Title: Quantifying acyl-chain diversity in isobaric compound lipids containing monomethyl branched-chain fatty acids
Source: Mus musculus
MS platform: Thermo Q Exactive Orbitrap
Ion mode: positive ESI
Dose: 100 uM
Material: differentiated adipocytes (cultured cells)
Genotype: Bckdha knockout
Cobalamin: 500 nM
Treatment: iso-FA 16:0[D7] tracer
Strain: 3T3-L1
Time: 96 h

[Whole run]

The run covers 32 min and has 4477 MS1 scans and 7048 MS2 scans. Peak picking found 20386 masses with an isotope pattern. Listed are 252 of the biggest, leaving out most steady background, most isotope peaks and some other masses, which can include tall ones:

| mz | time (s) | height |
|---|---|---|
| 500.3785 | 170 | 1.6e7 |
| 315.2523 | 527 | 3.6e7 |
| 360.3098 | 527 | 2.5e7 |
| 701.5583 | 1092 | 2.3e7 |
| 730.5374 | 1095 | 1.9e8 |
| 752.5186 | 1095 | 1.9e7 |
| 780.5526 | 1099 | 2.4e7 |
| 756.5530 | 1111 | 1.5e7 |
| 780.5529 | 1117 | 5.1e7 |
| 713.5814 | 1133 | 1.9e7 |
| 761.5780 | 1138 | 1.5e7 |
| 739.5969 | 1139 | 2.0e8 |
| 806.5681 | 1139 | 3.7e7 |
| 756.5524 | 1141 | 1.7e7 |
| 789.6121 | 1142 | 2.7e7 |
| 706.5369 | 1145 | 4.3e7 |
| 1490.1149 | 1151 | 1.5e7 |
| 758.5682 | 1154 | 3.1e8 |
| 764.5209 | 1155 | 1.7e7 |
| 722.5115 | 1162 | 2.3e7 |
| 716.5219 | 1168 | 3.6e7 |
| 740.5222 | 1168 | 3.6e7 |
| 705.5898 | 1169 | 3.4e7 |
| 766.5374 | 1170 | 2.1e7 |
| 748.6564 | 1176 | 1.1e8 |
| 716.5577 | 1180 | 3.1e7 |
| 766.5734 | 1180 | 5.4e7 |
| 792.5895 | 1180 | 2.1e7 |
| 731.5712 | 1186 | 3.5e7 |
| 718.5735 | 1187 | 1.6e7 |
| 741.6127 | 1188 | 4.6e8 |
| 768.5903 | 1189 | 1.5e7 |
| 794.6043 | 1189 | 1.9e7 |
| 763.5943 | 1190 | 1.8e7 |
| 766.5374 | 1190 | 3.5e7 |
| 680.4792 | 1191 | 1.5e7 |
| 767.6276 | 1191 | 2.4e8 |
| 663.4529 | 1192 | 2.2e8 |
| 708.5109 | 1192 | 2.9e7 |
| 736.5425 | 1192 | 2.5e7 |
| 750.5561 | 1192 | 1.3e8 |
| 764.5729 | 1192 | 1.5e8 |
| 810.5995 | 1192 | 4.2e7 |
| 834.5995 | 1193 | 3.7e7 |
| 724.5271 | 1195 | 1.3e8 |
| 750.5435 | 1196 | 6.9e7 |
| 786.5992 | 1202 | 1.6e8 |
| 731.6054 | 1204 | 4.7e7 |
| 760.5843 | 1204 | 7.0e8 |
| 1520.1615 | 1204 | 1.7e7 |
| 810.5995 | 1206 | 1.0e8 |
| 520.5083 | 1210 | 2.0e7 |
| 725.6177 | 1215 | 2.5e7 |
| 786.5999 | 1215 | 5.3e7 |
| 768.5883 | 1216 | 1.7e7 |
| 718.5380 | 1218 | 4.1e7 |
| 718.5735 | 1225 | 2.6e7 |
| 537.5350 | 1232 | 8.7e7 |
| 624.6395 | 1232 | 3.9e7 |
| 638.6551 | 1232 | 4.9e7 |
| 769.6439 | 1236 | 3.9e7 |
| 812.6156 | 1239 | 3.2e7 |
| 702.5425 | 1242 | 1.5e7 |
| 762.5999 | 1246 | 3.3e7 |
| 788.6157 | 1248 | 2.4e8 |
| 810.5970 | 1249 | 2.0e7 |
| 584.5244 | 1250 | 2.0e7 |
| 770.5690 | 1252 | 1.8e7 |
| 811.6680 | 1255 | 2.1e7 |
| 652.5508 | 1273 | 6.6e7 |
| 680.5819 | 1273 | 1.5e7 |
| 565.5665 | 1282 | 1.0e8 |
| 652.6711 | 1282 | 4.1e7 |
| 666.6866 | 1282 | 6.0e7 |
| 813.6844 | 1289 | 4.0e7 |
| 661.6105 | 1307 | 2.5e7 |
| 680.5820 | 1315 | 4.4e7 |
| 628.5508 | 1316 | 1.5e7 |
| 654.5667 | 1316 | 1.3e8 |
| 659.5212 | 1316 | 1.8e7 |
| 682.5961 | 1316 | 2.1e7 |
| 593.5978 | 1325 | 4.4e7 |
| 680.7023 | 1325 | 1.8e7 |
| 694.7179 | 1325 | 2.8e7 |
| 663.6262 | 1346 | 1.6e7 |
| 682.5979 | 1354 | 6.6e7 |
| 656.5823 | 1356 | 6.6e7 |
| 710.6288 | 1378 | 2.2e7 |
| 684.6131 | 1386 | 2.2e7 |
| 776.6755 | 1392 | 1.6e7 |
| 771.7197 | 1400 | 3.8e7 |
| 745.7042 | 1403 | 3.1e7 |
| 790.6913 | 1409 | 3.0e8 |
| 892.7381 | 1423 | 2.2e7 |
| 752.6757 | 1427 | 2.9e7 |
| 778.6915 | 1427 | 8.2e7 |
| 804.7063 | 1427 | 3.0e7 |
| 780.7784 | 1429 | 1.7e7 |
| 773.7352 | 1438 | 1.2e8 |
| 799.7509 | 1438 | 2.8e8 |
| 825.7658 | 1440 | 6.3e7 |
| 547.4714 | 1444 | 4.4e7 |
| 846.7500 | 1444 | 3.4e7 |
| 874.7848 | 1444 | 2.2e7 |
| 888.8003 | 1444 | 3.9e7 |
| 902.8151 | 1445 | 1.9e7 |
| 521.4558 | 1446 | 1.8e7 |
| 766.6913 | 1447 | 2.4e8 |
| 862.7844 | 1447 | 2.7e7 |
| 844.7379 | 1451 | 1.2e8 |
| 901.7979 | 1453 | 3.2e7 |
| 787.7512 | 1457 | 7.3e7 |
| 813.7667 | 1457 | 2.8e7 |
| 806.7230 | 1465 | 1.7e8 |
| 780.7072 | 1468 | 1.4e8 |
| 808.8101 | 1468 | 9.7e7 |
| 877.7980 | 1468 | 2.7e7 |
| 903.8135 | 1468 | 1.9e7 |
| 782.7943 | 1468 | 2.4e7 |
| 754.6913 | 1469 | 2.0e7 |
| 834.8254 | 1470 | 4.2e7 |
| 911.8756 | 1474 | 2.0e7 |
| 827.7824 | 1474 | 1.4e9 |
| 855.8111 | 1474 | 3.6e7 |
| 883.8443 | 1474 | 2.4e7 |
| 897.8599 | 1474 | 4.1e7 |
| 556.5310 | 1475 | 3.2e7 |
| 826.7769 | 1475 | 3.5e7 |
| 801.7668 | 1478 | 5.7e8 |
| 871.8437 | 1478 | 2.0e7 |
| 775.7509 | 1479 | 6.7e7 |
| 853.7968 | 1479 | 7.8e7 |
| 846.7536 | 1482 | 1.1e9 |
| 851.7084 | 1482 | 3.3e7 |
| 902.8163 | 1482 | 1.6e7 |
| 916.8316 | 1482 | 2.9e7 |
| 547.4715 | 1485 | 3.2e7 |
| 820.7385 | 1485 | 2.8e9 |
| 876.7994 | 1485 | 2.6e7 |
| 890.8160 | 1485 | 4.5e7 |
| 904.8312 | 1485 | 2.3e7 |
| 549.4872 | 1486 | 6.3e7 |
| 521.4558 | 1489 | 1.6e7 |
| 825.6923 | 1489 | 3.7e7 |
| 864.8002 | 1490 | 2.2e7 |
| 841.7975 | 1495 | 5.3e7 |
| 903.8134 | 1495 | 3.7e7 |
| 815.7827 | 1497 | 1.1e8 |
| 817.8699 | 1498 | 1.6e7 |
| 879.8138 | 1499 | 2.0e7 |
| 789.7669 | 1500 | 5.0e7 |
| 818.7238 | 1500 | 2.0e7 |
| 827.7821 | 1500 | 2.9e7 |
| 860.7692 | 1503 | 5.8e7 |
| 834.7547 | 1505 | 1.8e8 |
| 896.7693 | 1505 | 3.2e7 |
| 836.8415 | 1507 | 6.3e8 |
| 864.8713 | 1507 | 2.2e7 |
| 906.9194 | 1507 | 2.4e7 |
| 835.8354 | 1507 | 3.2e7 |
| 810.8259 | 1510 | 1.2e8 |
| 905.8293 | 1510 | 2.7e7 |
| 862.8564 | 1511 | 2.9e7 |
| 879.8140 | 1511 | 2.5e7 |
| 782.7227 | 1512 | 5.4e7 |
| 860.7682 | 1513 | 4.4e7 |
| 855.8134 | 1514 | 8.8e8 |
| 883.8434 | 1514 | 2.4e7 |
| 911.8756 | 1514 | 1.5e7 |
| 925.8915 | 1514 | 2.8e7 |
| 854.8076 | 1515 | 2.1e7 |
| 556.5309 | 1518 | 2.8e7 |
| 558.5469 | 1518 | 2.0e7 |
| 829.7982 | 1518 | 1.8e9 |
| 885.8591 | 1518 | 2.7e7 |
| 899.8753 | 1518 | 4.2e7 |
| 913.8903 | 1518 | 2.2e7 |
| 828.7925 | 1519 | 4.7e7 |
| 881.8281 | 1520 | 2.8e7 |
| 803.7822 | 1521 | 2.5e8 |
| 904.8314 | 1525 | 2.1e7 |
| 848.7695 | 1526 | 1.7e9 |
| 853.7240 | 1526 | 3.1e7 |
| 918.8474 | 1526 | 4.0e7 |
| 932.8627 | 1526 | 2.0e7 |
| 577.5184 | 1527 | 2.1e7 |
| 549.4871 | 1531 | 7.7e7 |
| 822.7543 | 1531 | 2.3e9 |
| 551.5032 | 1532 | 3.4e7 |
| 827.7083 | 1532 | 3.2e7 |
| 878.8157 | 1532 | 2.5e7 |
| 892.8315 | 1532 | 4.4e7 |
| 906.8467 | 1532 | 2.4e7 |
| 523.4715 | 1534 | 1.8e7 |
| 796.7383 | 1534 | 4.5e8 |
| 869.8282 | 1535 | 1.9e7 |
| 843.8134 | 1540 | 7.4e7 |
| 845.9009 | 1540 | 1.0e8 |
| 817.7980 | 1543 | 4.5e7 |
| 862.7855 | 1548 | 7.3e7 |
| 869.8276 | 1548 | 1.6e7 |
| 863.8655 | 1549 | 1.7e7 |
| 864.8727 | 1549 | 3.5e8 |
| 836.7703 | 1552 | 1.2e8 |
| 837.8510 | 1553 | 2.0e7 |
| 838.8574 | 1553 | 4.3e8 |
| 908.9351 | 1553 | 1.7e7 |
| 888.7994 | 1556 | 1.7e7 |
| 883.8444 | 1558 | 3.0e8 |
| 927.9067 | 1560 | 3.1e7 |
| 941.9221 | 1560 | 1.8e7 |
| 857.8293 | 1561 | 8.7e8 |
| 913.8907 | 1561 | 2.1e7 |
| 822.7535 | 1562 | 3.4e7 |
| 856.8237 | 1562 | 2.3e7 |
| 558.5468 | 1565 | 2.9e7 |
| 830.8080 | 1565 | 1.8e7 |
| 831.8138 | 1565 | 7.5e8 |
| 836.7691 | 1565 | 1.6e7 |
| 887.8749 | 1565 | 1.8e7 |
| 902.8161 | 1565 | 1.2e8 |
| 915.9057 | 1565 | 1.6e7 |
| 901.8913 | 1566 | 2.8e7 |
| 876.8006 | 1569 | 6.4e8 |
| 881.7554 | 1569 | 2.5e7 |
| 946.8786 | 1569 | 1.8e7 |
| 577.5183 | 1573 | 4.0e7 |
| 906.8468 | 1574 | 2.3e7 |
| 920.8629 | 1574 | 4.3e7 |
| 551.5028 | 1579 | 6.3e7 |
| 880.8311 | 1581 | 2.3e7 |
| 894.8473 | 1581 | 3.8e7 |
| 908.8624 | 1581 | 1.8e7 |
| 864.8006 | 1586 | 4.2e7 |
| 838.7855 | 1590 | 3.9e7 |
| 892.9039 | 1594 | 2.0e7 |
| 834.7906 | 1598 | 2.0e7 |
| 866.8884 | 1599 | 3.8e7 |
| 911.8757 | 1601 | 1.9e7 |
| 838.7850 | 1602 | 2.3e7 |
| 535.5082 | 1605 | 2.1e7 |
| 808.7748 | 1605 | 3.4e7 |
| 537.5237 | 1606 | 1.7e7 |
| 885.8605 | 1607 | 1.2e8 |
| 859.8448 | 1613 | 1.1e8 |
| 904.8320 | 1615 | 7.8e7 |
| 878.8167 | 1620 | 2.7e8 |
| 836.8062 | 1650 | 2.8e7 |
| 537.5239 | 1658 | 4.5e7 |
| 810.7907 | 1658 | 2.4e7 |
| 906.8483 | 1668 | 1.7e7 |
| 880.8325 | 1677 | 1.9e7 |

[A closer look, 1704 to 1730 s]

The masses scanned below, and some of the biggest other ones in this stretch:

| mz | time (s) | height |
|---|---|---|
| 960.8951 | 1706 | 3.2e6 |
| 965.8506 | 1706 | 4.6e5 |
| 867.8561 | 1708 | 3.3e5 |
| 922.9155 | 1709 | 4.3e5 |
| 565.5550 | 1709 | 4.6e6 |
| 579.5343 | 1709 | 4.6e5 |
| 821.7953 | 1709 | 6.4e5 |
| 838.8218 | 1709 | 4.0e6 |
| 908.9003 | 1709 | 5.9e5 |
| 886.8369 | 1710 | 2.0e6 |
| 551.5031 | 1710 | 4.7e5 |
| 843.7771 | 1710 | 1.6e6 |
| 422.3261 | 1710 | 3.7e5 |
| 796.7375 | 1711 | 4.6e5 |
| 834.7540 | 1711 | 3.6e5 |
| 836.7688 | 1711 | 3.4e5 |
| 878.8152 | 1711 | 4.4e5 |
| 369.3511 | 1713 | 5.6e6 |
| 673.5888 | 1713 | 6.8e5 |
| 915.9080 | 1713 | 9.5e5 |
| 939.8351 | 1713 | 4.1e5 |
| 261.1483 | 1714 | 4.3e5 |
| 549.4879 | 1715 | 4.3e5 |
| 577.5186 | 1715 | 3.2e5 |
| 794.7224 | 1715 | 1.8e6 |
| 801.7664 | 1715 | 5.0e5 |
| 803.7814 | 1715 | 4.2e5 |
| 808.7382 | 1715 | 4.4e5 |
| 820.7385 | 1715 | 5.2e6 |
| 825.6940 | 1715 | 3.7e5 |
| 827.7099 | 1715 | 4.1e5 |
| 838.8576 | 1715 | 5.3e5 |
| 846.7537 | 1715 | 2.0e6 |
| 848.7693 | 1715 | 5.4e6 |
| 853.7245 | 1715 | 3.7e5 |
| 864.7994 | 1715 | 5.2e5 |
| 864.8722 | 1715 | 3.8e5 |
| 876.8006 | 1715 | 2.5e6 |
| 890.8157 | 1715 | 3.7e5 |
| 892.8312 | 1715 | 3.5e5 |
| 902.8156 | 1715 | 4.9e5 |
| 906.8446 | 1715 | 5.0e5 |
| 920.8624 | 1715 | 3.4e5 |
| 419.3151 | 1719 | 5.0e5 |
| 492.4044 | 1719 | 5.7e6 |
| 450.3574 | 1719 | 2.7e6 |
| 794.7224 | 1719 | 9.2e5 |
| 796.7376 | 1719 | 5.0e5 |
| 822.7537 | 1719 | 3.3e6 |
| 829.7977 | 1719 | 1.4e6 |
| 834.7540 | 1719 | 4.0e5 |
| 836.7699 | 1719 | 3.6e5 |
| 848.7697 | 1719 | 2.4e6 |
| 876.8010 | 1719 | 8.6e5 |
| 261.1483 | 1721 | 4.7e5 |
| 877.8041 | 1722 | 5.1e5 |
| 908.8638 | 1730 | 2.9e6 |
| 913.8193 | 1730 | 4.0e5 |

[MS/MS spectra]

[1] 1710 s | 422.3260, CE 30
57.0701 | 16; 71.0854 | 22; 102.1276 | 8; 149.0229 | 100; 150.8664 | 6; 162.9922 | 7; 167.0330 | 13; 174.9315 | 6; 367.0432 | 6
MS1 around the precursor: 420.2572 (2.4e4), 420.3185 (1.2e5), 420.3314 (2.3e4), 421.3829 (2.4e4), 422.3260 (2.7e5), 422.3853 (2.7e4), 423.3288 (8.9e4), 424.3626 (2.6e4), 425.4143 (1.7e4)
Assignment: Likely formula C25H40O4 ([M+NH4]+, ion C25H44NO4+). Likely class: Benzene and substituted derivatives.
Peak formulas, by exact mass:
- 167.0330 C8H7O4+
- 149.0229 C8H5O3+
- 71.0854 C5H11+
- 57.0701 C4H9+

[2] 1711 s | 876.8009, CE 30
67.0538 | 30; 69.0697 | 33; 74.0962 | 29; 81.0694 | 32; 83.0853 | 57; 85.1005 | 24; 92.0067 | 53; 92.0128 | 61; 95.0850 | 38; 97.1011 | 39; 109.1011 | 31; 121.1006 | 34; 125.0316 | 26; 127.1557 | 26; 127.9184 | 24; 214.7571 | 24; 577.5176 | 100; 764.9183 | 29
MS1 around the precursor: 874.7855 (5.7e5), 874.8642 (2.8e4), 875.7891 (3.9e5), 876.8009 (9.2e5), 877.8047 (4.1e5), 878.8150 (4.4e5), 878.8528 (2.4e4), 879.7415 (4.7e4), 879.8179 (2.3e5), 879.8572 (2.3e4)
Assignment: Ion formula C55H106NO6+; adduct and structure open. Likely class: Glycerolipids.
Peak formulas, by exact mass:
- 577.5176 C37H69O4+
- 121.1006 C9H13+
- 109.1011 C8H13+
- 97.1011 C7H13+
- 95.0850 C7H11+
- 85.1005 C6H13+
- 83.0853 C6H11+
- 81.0694 C6H9+
- 69.0697 C5H9+
- 67.0538 C5H7+

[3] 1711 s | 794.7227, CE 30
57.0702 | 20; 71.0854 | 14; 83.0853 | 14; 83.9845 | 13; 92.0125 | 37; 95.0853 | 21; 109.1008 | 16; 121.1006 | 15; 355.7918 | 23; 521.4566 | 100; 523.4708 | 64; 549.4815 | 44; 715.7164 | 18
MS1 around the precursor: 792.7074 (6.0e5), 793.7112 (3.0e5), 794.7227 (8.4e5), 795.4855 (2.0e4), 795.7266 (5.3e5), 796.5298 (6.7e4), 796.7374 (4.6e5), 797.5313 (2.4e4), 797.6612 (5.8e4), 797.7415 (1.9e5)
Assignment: Ion formula C49H96NO6+; adduct and structure open. Likely class: Glycerolipids.
Peak formulas, by exact mass:
- 523.4708 C33H63O4+
- 521.4566 C33H61O4+
- 121.1006 C9H13+
- 109.1008 C8H13+
- 95.0853 C7H11+
- 83.9845 C3O3+•
- 83.0853 C6H11+
- 71.0854 C5H11+
- 57.0702 C4H9+

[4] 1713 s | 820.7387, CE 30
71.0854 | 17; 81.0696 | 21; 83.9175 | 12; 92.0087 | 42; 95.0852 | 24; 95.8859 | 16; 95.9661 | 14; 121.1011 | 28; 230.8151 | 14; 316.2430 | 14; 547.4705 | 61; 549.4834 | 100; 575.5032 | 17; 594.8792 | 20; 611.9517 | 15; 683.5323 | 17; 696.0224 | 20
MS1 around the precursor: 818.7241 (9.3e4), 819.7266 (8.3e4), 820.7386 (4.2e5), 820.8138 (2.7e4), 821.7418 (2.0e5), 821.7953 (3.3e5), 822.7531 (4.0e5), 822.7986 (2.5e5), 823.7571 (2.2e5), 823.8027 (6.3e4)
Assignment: Level 3: TG 48:2 | C51H94O6 | [M+NH4]+.
Peak formulas, by exact mass:
- 575.5032 C37H67O4+
- 547.4705 C35H63O4+
- 121.1011 C9H13+
- 95.0852 C7H11+
- 81.0696 C6H9+
- 71.0854 C5H11+

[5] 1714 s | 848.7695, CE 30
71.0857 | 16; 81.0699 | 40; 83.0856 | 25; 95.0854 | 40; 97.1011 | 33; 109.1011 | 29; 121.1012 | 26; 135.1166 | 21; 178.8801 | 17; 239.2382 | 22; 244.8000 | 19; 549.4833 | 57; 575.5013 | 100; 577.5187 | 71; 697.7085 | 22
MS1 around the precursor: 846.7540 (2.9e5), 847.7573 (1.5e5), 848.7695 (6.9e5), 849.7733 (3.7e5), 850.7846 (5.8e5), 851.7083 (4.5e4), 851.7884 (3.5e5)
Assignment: Ion formula C53H102NO6+; adduct and structure open. Likely class: Glycerolipids.
Peak formulas, by exact mass:
- 697.7085 C48H91NO+•
- 577.5187 C37H69O4+
- 575.5013 C37H67O4+
- 135.1166 C10H15+
- 121.1012 C9H13+
- 109.1011 C8H13+
- 97.1011 C7H13+
- 95.0854 C7H11+
- 83.0856 C6H11+
- 81.0699 C6H9+
- 71.0857 C5H11+

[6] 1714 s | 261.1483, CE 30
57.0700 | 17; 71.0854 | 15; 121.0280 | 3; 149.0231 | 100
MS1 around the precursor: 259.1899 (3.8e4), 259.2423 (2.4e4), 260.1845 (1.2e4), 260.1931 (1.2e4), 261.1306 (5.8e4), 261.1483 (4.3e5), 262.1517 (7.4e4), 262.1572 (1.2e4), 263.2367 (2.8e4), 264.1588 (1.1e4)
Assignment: Ion formula C16H21O3+; adduct and structure open. Likely class: Benzene and substituted derivatives.
Peak formulas, by exact mass:
- 149.0231 C8H5O3+
- 71.0854 C5H11+
- 57.0700 C4H9+

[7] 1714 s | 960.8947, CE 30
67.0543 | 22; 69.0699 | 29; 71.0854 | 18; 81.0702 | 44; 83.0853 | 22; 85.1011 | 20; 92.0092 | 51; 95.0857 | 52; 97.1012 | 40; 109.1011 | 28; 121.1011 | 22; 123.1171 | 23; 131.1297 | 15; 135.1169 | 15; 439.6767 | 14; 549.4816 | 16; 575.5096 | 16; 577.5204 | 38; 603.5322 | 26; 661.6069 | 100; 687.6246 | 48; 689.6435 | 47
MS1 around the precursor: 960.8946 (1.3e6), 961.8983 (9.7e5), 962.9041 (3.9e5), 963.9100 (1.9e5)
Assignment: Level 3: TG 58:2 | C61H114O6 | [M+NH4]+.
Peak formulas, by exact mass:
- 689.6435 C45H85O4+
- 687.6246 C45H83O4+
- 603.5322 C39H71O4+
- 135.1169 C10H15+
- 123.1171 C9H15+
- 121.1011 C9H13+
- 109.1011 C8H13+
- 97.1012 C7H13+
- 95.0857 C7H11+
- 85.1011 C6H13+
- 83.0853 C6H11+
- 81.0702 C6H9+
- 71.0854 C5H11+
- 69.0699 C5H9+
- 67.0543 C5H7+

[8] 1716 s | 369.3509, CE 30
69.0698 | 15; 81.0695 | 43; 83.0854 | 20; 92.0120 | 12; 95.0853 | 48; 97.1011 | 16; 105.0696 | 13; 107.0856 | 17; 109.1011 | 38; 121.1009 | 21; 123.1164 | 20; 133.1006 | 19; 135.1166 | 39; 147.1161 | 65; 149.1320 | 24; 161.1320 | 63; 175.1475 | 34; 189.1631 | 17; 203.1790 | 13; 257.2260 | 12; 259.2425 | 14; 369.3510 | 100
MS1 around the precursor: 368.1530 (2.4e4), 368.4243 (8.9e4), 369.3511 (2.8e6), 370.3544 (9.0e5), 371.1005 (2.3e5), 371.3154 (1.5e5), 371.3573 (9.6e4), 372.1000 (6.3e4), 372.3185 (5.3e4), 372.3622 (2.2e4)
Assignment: Ion formula C27H45+; adduct and structure open. Likely class: Steroids and steroid derivatives.
Peak formulas, by exact mass:
- 369.3510 precursor
- 259.2425 C19H31+
- 257.2260 C19H29+
- 203.1790 C15H23+
- 189.1631 C14H21+
- 175.1475 C13H19+
- 161.1320 C12H17+
- 149.1320 C11H17+
- 147.1161 C11H15+
- 135.1166 C10H15+
- 133.1006 C10H13+
- 123.1164 C9H15+
- 121.1009 C9H13+
- 109.1011 C8H13+
- 107.0856 C8H11+
- 105.0696 C8H9+
- 97.1011 C7H13+
- 95.0853 C7H11+
- 83.0854 C6H11+
- 81.0695 C6H9+
- 69.0698 C5H9+

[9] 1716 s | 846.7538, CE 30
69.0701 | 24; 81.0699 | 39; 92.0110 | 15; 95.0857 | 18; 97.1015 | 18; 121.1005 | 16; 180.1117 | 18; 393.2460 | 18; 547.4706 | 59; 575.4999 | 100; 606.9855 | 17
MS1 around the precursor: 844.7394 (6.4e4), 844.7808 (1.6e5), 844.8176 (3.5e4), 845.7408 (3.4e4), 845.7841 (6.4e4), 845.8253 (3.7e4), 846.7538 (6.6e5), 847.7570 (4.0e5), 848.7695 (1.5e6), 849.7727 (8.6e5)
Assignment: Likely formula C53H96O6 ([M+NH4]+, ion C53H100NO6+). Likely class: Glycerolipids.
Peak formulas, by exact mass:
- 575.4999 C37H67O4+
- 547.4706 C35H63O4+
- 121.1005 C9H13+
- 97.1015 C7H13+
- 95.0857 C7H11+
- 81.0699 C6H9+
- 69.0701 C5H9+

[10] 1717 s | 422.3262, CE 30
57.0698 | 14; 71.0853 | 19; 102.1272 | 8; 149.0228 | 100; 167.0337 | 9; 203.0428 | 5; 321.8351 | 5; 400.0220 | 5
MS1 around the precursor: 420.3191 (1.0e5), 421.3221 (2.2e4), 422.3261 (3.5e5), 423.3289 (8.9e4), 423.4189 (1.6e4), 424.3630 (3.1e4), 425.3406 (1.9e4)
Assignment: Likely formula C25H40O4 ([M+NH4]+, ion C25H44NO4+).
Peak formulas, by exact mass:
- 167.0337 C8H7O4+
- 149.0228 C8H5O3+
- 71.0853 C5H11+
- 57.0698 C4H9+

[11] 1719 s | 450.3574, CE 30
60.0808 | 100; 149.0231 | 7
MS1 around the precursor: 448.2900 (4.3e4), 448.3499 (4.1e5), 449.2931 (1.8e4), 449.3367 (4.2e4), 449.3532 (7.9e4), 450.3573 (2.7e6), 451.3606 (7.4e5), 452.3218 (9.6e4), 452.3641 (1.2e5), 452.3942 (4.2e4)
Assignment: Ion formula C27H48NO4+; adduct and structure open.
Peak formulas, by exact mass:
- 149.0231 C8H5O3+
- 60.0808 C3H10N+

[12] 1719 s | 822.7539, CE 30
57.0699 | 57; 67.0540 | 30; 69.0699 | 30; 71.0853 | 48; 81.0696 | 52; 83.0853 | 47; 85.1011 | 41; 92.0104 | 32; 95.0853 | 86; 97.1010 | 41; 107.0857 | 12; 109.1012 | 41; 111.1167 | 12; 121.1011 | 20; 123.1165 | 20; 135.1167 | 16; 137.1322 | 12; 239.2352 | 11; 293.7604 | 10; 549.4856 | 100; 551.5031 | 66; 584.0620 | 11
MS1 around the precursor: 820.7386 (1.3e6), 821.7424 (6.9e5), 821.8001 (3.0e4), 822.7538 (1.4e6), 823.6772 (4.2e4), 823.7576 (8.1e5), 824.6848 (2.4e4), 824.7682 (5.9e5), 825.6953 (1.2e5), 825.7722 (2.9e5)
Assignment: Lipid: TG 48:1 (C51H96O6, [M+NH4]+).
Peak formulas, by exact mass:
- 551.5031 C35H67O4+
- 549.4856 C35H65O4+
- 137.1322 C10H17+
- 135.1167 C10H15+
- 123.1165 C9H15+
- 121.1011 C9H13+
- 111.1167 C8H15+
- 109.1012 C8H13+
- 107.0857 C8H11+
- 97.1010 C7H13+
- 95.0853 C7H11+
- 85.1011 C6H13+
- 83.0853 C6H11+
- 81.0696 C6H9+
- 71.0853 C5H11+
- 69.0699 C5H9+
- 67.0540 C5H7+
- 57.0699 C4H9+

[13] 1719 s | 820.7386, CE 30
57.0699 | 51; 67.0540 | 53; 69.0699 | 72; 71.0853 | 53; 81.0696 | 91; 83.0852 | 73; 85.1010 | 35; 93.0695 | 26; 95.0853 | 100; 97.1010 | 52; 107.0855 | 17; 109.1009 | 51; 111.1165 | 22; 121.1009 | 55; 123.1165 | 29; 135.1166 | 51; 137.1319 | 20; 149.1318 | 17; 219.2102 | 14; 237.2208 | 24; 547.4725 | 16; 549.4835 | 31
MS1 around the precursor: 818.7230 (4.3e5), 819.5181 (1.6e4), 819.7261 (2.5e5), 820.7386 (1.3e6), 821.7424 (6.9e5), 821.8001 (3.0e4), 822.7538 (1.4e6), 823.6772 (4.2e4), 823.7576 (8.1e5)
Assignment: triacylglycerol; TG 48:2; C51H94O6; [M+NH4]+.
Peak formulas, by exact mass:
- 547.4725 C35H63O4+
- 237.2208 C16H29O+
- 219.2102 C16H27+
- 149.1318 C11H17+
- 137.1319 C10H17+
- 135.1166 C10H15+
- 123.1165 C9H15+
- 121.1009 C9H13+
- 111.1165 C8H15+
- 109.1009 C8H13+
- 107.0855 C8H11+
- 97.1010 C7H13+
- 95.0853 C7H11+
- 93.0695 C7H9+
- 85.1010 C6H13+
- 83.0852 C6H11+
- 81.0696 C6H9+
- 71.0853 C5H11+
- 69.0699 C5H9+
- 67.0540 C5H7+
- 57.0699 C4H9+

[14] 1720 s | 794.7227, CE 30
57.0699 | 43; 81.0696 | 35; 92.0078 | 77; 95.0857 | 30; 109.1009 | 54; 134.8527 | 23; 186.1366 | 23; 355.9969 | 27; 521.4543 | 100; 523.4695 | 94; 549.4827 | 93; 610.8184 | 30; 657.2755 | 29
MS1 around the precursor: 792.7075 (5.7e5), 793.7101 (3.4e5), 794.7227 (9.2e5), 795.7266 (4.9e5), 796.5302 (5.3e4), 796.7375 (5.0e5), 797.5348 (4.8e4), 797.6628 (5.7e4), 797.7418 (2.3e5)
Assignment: Lipid: TG 46:1 (C49H92O6, [M+NH4]+).
Peak formulas, by exact mass:
- 523.4695 C33H63O4+
- 521.4543 C33H61O4+
- 109.1009 C8H13+
- 95.0857 C7H11+
- 81.0696 C6H9+
- 57.0699 C4H9+

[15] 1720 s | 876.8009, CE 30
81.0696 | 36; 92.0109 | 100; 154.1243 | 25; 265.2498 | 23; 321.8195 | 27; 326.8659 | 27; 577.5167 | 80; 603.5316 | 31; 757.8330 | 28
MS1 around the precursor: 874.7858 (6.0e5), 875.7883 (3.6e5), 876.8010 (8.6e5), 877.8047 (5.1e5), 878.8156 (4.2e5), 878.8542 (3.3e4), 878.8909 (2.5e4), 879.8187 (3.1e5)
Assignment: Ion formula C55H106NO6+; adduct and structure open. Likely class: Glycerolipids.
Peak formulas, by exact mass:
- 603.5316 C39H71O4+
- 577.5167 C37H69O4+
- 81.0696 C6H9+

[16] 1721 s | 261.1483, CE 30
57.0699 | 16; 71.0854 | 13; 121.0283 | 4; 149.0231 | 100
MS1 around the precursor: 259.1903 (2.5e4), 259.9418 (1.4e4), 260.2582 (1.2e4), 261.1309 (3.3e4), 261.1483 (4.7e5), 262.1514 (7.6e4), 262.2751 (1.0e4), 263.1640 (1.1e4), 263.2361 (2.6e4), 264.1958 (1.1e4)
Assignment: Ion formula C16H21O3+; adduct and structure open. Likely class: Benzene and substituted derivatives.
Peak formulas, by exact mass:
- 149.0231 C8H5O3+
- 121.0283 C7H5O2+
- 71.0854 C5H11+
- 57.0699 C4H9+

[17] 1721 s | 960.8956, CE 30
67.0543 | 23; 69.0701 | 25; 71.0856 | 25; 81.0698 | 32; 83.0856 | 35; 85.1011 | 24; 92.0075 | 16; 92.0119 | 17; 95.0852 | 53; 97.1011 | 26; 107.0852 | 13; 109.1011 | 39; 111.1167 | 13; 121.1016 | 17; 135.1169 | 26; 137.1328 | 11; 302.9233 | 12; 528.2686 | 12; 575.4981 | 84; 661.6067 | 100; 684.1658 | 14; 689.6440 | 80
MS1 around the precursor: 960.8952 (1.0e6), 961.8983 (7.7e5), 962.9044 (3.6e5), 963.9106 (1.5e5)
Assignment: [M+NH4]+ of TG 58:2, C61H114O6 (rule-based lipid annotation).
Peak formulas, by exact mass:
- 689.6440 C45H85O4+
- 137.1328 C10H17+
- 135.1169 C10H15+
- 121.1016 C9H13+
- 111.1167 C8H15+
- 109.1011 C8H13+
- 107.0852 C8H11+
- 97.1011 C7H13+
- 95.0852 C7H11+
- 85.1011 C6H13+
- 83.0856 C6H11+
- 81.0698 C6H9+
- 71.0856 C5H11+
- 69.0701 C5H9+
- 67.0543 C5H7+

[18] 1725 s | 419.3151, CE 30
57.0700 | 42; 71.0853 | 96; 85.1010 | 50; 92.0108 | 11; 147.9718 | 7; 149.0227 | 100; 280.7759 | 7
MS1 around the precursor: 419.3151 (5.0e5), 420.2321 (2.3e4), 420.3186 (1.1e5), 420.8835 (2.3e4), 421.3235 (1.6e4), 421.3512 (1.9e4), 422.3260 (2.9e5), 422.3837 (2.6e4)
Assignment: Likely formula C26H42O4 ([M+H]+, ion C26H43O4+). Likely class: Benzene and substituted derivatives.
Peak formulas, by exact mass:
- 149.0227 C8H5O3+
- 85.1010 C6H13+
- 71.0853 C5H11+
- 57.0700 C4H9+

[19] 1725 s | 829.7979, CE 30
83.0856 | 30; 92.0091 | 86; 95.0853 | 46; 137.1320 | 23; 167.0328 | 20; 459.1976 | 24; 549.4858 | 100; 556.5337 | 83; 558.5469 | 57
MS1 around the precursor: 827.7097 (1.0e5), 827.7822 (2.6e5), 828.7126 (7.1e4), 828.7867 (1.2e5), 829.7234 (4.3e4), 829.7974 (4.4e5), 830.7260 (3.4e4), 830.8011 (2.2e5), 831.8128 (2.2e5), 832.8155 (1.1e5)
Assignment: Low-mass fragments fit 137.1320 C10H17+, 95.0853 C7H11+, 83.0856 C6H11+.

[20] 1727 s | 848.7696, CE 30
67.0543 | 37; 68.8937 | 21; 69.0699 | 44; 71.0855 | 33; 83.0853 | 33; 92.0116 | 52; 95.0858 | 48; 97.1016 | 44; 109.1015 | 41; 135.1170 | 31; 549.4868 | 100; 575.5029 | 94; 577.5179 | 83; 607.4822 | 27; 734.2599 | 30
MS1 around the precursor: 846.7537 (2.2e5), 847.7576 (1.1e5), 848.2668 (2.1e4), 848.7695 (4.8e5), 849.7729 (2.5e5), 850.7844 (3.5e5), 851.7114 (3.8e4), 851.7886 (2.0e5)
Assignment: triacylglycerol; TG 50:2; C53H98O6; [M+NH4]+. Only the total of carbons and double bonds is known.
Peak formulas, by exact mass:
- 577.5179 C37H69O4+
- 575.5029 C37H67O4+
- 549.4868 C35H65O4+
- 135.1170 C10H15+
- 109.1015 C8H13+
- 97.1016 C7H13+
- 95.0858 C7H11+
- 83.0853 C6H11+
- 71.0855 C5H11+
- 69.0699 C5H9+
- 67.0543 C5H7+

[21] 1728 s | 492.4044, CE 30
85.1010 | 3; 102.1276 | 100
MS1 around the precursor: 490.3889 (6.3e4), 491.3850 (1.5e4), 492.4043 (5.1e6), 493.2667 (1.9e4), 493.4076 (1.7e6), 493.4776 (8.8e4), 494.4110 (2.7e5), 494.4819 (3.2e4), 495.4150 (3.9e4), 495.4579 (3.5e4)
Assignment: Tentative composition C30H54NO4+.

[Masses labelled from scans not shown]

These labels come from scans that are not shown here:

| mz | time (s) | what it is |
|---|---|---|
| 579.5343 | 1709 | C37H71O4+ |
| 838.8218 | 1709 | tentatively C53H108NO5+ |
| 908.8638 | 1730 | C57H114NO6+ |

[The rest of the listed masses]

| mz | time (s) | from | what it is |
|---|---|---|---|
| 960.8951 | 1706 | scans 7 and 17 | TG 58:2, C61H114O6 [M+NH4]+ |
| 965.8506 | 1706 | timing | probably [M+Na]+ of the molecule that gives 960.8951 (TG 58:2) |
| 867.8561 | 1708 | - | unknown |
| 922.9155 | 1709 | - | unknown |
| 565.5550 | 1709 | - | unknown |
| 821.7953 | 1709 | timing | probably [M+H]+ of the molecule that gives 838.8218 (tentatively C53H104O5) |
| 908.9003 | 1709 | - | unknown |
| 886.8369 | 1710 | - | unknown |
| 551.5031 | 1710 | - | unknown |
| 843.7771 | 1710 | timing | probably [M+Na]+ of the molecule that gives 838.8218 (tentatively C53H104O5) |
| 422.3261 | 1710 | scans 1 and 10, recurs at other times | probably C25H40O4 [M+NH4]+ (perhaps background, or a peak's tail) |
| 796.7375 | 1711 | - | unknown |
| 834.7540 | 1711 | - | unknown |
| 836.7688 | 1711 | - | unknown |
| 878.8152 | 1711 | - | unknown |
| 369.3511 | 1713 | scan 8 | C27H45+ |
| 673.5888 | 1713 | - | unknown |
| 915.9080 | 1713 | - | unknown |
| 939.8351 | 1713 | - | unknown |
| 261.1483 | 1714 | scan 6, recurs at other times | C16H21O3+ (perhaps background, or a peak's tail) |
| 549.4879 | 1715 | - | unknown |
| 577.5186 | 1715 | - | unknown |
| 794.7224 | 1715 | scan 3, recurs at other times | C49H96NO6+ (perhaps background, or a peak's tail) |
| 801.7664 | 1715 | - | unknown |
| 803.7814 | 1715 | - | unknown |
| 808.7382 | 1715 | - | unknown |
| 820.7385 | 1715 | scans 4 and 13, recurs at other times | TG 48:2, C51H94O6 [M+NH4]+ (perhaps background, or a peak's tail) |
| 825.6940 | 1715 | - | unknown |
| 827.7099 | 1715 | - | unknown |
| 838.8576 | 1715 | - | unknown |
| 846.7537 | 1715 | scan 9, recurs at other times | probably C53H96O6 [M+NH4]+ (perhaps background, or a peak's tail) |
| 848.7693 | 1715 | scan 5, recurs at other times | C53H102NO6+ (perhaps background, or a peak's tail) |
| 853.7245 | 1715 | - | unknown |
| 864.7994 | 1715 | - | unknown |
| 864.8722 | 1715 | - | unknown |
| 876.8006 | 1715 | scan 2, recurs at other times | C55H106NO6+ (perhaps background, or a peak's tail) |
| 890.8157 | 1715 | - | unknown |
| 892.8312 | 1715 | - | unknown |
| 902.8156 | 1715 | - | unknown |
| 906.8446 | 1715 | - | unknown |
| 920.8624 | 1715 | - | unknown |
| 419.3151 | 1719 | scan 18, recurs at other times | probably C26H42O4 [M+H]+ (perhaps background, or a peak's tail) |
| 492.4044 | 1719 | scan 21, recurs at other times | tentatively C30H54NO4+ (perhaps background, or a peak's tail) |
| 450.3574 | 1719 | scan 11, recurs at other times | C27H48NO4+ (perhaps background, or a peak's tail) |
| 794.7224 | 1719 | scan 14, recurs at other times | TG 46:1, C49H92O6 [M+NH4]+ (perhaps background, or a peak's tail) |
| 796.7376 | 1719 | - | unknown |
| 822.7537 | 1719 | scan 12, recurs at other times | TG 48:1, C51H96O6 [M+NH4]+ (perhaps background, or a peak's tail) |
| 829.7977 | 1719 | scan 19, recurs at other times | unknown (perhaps background, or a peak's tail) |
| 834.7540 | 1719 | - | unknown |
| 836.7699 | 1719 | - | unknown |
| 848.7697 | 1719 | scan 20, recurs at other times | TG 50:2, C53H98O6 [M+NH4]+ (perhaps background, or a peak's tail) |
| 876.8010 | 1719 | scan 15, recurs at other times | C55H106NO6+ (perhaps background, or a peak's tail) |
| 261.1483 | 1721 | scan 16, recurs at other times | C16H21O3+ (perhaps background, or a peak's tail) |
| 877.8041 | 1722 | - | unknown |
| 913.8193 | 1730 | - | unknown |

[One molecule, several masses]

- At 1706 s, 2 masses probably come from one molecule, TG 58:2 (C61H114O6): 960.8951 [M+NH4]+ and 965.8506 [M+Na]+.
- At 1709 s, 3 masses probably come from one molecule, C53H104O5: 838.8218 [M+NH4]+, 821.7953 [M+H]+ and 843.7771 [M+Na]+.